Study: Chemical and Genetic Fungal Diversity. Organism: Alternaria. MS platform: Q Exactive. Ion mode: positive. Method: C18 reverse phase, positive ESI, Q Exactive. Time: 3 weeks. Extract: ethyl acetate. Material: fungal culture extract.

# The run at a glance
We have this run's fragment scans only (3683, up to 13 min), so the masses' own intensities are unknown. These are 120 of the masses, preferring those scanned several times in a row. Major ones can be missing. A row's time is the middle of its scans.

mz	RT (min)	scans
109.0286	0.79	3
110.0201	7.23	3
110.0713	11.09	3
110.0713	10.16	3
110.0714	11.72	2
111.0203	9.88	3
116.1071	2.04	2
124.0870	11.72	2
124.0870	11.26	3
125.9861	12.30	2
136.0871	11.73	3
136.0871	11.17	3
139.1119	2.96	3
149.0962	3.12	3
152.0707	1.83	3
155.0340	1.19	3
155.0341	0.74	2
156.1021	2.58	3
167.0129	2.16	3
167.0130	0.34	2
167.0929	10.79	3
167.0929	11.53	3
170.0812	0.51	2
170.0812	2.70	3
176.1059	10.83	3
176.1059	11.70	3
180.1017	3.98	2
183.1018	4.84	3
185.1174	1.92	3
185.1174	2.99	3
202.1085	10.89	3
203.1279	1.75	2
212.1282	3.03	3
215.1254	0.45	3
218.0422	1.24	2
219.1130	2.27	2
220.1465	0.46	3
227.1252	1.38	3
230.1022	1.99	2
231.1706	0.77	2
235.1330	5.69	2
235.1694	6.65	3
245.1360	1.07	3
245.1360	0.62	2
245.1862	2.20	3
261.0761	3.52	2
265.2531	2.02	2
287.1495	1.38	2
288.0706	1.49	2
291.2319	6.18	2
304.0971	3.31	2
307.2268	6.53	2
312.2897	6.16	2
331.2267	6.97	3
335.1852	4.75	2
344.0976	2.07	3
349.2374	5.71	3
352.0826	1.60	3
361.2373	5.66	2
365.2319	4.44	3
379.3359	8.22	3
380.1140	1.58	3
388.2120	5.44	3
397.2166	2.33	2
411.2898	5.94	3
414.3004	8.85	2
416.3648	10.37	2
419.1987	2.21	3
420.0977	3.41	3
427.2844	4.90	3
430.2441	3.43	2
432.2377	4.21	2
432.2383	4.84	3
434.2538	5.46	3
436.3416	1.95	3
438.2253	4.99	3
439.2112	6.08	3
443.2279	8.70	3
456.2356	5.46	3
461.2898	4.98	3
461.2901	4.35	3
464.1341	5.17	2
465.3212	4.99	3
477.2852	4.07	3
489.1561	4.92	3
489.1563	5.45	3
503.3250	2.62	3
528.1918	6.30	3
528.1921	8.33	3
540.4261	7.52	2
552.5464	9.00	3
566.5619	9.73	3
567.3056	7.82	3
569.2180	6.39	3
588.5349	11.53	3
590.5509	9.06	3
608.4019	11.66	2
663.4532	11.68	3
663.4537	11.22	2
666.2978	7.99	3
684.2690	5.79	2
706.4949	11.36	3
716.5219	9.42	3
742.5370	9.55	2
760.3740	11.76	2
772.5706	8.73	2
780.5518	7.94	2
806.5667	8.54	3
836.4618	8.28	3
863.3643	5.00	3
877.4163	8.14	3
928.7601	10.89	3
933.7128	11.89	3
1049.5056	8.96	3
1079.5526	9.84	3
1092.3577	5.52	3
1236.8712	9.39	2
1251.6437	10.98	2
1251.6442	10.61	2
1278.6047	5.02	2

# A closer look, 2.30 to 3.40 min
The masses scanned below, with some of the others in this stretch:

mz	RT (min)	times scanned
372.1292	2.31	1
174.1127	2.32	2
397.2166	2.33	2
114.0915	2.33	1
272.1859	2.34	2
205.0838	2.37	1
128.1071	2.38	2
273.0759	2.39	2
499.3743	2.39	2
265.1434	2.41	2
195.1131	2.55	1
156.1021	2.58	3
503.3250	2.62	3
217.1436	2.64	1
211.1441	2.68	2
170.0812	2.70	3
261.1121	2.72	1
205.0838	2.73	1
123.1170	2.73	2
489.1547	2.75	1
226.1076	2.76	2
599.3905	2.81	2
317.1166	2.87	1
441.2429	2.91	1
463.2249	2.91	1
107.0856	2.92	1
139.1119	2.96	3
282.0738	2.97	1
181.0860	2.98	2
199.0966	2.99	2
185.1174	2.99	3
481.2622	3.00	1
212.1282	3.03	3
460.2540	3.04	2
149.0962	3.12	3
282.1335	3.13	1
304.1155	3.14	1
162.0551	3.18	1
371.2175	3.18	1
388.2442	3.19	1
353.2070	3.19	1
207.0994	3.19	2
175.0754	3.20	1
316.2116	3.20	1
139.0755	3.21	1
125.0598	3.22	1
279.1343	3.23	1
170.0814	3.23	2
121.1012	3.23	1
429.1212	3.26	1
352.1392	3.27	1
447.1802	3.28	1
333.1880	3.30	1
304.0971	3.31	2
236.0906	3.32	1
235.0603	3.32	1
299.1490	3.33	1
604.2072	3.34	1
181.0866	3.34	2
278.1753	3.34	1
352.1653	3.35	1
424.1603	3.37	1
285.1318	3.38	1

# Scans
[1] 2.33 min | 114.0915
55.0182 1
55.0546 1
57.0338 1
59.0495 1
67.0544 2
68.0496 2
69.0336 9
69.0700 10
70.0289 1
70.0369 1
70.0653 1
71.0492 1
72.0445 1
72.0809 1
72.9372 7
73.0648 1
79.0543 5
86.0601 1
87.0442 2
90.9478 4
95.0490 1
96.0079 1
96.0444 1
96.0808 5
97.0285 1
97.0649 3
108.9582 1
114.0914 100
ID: Mass differences fit H2O to 96.0808, H2O + NH3 to 79.0543, CH3NO to 69.0700, C2H7N to 69.0336. Assigned ions: 96.0808 C6H10N+, 79.0543 C6H7+, 69.0700 C5H9+, 69.0336 C4H5O+. Ion formula C6H12NO+; adduct and structure open.

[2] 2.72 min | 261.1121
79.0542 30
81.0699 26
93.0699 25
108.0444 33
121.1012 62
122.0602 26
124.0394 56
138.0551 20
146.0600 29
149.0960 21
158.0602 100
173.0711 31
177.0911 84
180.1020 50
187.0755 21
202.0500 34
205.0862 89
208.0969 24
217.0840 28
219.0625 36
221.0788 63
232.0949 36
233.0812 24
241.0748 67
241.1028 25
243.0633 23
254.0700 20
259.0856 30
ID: Mass differences fit C2H4 to 233.0812. Small ions: 124.0394 C6H6NO2+, 122.0602 C7H8NO+, 121.1012 C9H13+, 108.0444 C6H6NO+, 79.0542 C6H7+.

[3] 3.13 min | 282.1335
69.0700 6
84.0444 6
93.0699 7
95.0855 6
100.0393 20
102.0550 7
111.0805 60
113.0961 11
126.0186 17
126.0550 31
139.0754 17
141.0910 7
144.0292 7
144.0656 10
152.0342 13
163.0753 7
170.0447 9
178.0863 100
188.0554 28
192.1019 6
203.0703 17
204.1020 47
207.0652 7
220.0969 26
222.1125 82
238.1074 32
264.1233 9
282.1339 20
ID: Likely formula C14H19NO5 ([M+H]+, ion C14H20NO5+).

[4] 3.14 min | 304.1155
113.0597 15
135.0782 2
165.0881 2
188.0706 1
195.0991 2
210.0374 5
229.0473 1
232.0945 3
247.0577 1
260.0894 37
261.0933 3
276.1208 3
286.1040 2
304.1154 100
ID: Comes out with scan 3, and together they fit one molecule, C14H19NO5, as [M+H]+ there and [M+Na]+ here. So this ion is probably C14H19NNaO5+.

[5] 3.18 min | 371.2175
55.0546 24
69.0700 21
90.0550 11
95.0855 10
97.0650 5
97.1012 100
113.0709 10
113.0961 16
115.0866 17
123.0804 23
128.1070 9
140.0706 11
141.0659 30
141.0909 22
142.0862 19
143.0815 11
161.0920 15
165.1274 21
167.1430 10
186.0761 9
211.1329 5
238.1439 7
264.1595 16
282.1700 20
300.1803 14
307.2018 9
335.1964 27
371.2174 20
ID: Best ion formula, uncertain: C18H31N2O6+. This ion alone may not settle the call.

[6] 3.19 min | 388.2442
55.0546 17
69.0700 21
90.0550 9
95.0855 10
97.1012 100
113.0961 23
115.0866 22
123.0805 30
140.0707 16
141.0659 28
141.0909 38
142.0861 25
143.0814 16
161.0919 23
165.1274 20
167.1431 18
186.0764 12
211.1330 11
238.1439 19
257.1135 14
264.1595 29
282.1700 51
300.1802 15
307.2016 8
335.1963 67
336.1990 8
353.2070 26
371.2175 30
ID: Assigned product ions: 335.1963 C18H27N2O4+, 97.1012 C7H13+. Likely formula C18H30N2O6 ([M+NH4]+, ion C18H34N3O6+).

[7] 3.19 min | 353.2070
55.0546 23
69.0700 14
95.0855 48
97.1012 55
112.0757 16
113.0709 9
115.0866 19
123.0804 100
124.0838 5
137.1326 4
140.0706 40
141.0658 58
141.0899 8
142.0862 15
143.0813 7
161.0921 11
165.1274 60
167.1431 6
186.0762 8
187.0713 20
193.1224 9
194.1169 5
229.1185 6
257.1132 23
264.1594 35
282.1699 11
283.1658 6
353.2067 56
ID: Elutes with scan 6, and together they fit one molecule, C18H30N2O6, as [M+NH4]+ there and [M+H-H2O]+ here. That would make the ion C18H29N2O5+.

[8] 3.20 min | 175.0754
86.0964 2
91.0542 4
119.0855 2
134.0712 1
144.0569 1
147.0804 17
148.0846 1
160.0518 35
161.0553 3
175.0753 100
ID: Fragments: 147.0804 C10H11O+, 119.0855 C9H11+, 91.0542 C7H7+. Ion formula C11H11O2+; adduct and structure open.

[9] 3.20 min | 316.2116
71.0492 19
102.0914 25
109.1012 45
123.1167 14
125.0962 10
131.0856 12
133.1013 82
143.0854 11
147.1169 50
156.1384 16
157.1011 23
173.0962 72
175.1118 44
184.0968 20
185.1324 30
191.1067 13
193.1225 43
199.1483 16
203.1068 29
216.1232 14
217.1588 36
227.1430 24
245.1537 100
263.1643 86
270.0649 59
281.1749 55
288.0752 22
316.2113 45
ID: Assigned ions: 263.1643 C16H23O3+, 245.1537 C16H21O2+. Ion formula C16H30NO5+; adduct and structure open.

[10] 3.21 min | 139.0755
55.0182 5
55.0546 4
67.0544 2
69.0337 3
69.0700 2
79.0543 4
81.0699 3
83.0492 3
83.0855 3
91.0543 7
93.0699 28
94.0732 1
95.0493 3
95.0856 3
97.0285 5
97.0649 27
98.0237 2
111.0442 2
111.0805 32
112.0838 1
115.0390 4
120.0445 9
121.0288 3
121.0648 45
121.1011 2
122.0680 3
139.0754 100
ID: Peaks explained: 121.0648 C8H9O+, 111.0805 C7H11O+. Ion formula C8H11O2+; adduct and structure open.

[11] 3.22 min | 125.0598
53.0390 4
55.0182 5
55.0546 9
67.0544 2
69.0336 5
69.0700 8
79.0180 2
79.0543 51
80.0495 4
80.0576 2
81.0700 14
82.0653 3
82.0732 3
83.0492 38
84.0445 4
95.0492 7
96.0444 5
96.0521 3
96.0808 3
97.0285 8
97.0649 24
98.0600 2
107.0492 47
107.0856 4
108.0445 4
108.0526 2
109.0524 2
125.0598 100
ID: Ion formula C7H9O2+; adduct and structure open.

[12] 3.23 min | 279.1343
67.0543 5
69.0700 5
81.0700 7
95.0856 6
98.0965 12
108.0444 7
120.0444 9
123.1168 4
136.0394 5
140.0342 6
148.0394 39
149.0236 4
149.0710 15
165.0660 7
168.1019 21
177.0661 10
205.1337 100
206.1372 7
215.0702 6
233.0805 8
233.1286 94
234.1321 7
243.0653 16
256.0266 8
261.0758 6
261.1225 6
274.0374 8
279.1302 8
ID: Peaks explained: 233.1286 C13H17N2O2+, 205.1337 C12H17N2O+, 168.1019 C9H14NO2+, 149.0710 C8H9N2O+, 148.0394 C8H6NO2+, 98.0965 C6H12N+. Best ion formula, uncertain: C14H19N2O4+.

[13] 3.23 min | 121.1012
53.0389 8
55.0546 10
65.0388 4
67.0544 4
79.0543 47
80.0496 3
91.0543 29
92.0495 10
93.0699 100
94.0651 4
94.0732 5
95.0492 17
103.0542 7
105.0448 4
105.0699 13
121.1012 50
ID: Fragments: 105.0699 C8H9+, 93.0699 C7H9+, 91.0543 C7H7+, 79.0543 C6H7+, 55.0546 C4H7+, 53.0389 C4H5+. Ion formula C9H13+; adduct and structure open.

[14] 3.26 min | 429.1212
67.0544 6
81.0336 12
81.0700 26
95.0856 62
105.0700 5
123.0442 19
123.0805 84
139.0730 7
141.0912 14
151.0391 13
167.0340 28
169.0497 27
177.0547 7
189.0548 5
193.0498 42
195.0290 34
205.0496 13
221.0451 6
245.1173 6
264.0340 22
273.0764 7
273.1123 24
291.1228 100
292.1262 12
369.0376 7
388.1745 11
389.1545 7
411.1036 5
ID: Small ions: 169.0497 C8H9O4+, 123.0805 C8H11O+, 123.0442 C7H7O2+, 95.0856 C7H11+, 81.0700 C6H9+. Candidate ion formulas, none certain: C21H22N2O6P+ 0.39; C22H22ClN2O5+ 0.38.

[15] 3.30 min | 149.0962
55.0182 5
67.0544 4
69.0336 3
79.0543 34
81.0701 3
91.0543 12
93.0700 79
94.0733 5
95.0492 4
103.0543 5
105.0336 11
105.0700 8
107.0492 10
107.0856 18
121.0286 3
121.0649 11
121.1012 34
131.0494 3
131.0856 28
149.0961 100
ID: Assigned ions: 131.0856 C10H11+, 121.1012 C9H13+, 107.0856 C8H11+, 93.0700 C7H9+, 91.0543 C7H7+, 79.0543 C6H7+. Ion formula C10H13O+; adduct and structure open.

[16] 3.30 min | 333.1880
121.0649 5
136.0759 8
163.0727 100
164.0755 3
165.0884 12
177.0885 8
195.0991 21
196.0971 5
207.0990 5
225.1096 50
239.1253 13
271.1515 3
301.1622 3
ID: Fragments: 239.1253 C9H15N6O2+, 177.0885 C7H9N6+, 165.0884 C6H9N6+, 163.0727 C6H7N6+, 136.0759 C8H10NO+, 121.0649 C8H9O+. Likely formula C12H24N6O5 ([M+H]+, ion C12H25N6O5+).
Ranked candidates for C12H24N6O5 [M+H]+:
COCN(COC)c1nc(NCO)nc(N(COC)COC)n1: 47%
COCNc1nc(N(CO)COC)nc(N(COC)COC)n1: 30%
none of these: 23%

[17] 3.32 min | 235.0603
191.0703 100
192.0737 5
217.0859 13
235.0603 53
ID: Likely formula C12H10O5 ([M+H]+, ion C12H11O5+).
Ranked candidates for C12H10O5 [M+H]+:
COc1ccc2c(CC(=O)O)cc(=O)oc2c1: 24%
Cc1cc(O)cc2oc(CC(=O)O)cc(=O)c12 (in silico): 4%
2-(7-hydroxy-8-methyl-2-oxochromen-4-yl)acetic acid, Cc1c(O)ccc2c(CC(=O)O)cc(=O)oc12: 3%
none of these: 69%

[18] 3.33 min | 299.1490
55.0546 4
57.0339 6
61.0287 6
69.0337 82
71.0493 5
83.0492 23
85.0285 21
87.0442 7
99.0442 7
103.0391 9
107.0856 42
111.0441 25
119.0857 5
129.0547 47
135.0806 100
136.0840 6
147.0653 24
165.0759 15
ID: Peaks explained: 135.0806 C9H11O+, 129.0547 C6H9O3+, 69.0337 C4H5O+. Likely formula C15H22O6 ([M+H]+, ion C15H23O6+).
Ranked candidates for C15H22O6 [M+H]+:
Cc1ccc(C2OCC(O)C(C(O)C(O)CO)O2)cc1C: 14%
Cc1ccc(C2OC(CO)C(O)C(C(O)CO)O2)cc1C: 11%
Cc1ccc(C2OCC(O)C(C(O)C(O)CO)O2)c(C)c1: 5%
none of these: 70%

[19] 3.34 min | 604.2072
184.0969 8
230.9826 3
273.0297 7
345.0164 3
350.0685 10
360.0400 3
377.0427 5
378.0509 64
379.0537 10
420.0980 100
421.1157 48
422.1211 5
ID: Candidate ion formulas, none certain: C26H40NO11P2+ 0.09.

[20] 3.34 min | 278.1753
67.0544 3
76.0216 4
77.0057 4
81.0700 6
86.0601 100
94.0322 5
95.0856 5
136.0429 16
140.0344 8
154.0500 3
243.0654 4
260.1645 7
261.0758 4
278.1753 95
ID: Peaks explained: 260.1645 C16H22NO2+, 140.0344 C6H6NO3+, 86.0601 C4H8NO+, 81.0700 C6H9+. Ion formula C16H24NO3+; adduct and structure open.

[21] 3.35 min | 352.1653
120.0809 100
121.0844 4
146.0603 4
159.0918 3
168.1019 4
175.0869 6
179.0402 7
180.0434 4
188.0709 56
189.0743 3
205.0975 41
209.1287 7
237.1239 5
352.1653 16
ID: [M+H]+, C20H21N3O3, NC(Cc1ccccc1)C(=O)NC(Cc1c[nH]c2ccccc12)C(=O)O, H-phe-trp-oh [level 2]

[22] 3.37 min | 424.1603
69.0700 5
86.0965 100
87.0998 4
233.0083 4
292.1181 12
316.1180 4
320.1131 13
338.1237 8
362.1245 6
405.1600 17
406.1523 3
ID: Assigned product ions: 320.1131 C16H18NO6+, 86.0965 C5H12N+. Likely formula C20H25NO9 ([M+H]+, ion C20H26NO9+).

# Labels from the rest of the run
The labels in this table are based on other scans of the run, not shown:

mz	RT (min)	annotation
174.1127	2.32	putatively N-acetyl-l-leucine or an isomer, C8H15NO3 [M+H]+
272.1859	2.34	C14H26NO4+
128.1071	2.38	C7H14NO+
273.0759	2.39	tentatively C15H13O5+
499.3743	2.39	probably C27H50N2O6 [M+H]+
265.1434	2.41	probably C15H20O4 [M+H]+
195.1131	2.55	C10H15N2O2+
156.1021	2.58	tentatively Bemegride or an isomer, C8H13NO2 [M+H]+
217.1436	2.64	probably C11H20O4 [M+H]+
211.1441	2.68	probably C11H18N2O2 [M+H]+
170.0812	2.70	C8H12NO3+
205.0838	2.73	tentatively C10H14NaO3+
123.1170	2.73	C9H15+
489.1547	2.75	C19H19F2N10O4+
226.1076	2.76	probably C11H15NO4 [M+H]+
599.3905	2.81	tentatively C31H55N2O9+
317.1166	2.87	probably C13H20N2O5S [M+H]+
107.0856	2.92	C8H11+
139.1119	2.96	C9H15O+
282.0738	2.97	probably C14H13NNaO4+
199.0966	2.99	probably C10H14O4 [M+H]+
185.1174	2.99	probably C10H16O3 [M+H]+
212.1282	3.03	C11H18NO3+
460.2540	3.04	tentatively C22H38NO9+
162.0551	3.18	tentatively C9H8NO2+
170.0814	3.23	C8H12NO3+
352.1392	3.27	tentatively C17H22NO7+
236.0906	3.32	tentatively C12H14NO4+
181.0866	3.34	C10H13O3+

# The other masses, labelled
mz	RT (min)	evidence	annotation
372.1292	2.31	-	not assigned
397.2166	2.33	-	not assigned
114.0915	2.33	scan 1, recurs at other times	C6H12NO+ (perhaps background, or a peak's tail)
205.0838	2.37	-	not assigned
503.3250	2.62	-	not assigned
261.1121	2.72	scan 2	not assigned
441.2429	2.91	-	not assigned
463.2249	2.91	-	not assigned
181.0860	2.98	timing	probably [M+H-H2O]+ of the molecule that gives 199.0966 (C10H14O4)
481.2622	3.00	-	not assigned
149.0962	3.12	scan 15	C10H13O+
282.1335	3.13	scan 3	probably C14H19NO5 [M+H]+
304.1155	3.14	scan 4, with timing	probably [M+Na]+ of the molecule that gives 282.1335 (C14H19NO5)
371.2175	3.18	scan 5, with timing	probably [M+H]+ of the molecule that gives 388.2442 (C18H30N2O6)
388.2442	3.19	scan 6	probably C18H30N2O6 [M+NH4]+
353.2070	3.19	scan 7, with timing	probably [M+H-H2O]+ of the molecule that gives 388.2442 (C18H30N2O6)
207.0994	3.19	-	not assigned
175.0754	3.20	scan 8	C11H11O2+
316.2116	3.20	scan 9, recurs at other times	C16H30NO5+ (perhaps background, or a peak's tail)
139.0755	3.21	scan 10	C8H11O2+
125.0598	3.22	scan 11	C7H9O2+
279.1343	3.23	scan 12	tentatively C14H19N2O4+
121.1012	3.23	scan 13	C9H13+
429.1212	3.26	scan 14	not assigned
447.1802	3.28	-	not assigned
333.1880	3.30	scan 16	probably C12H24N6O5 [M+H]+
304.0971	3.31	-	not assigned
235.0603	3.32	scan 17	probably C12H10O5 [M+H]+
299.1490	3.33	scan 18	probably C15H22O6 [M+H]+
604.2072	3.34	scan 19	not assigned
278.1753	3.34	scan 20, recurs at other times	C16H24NO3+ (perhaps background, or a peak's tail)
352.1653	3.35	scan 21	putatively H-phe-trp-oh, C20H21N3O3 [M+H]+
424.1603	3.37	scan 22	probably C20H25NO9 [M+H]+
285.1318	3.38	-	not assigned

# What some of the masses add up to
- At 2.99 min, 2 masses probably come from one molecule, C10H14O4: 199.0966 [M+H]+ and 181.0860 [M+H-H2O]+.
- At 3.13 min, 2 masses probably come from one molecule, C14H19NO5: 282.1335 [M+H]+ and 304.1155 [M+Na]+.
- At 3.19 min, 3 masses probably come from one molecule, C18H30N2O6: 388.2442 [M+NH4]+, 371.2175 [M+H]+ and 353.2070 [M+H-H2O]+.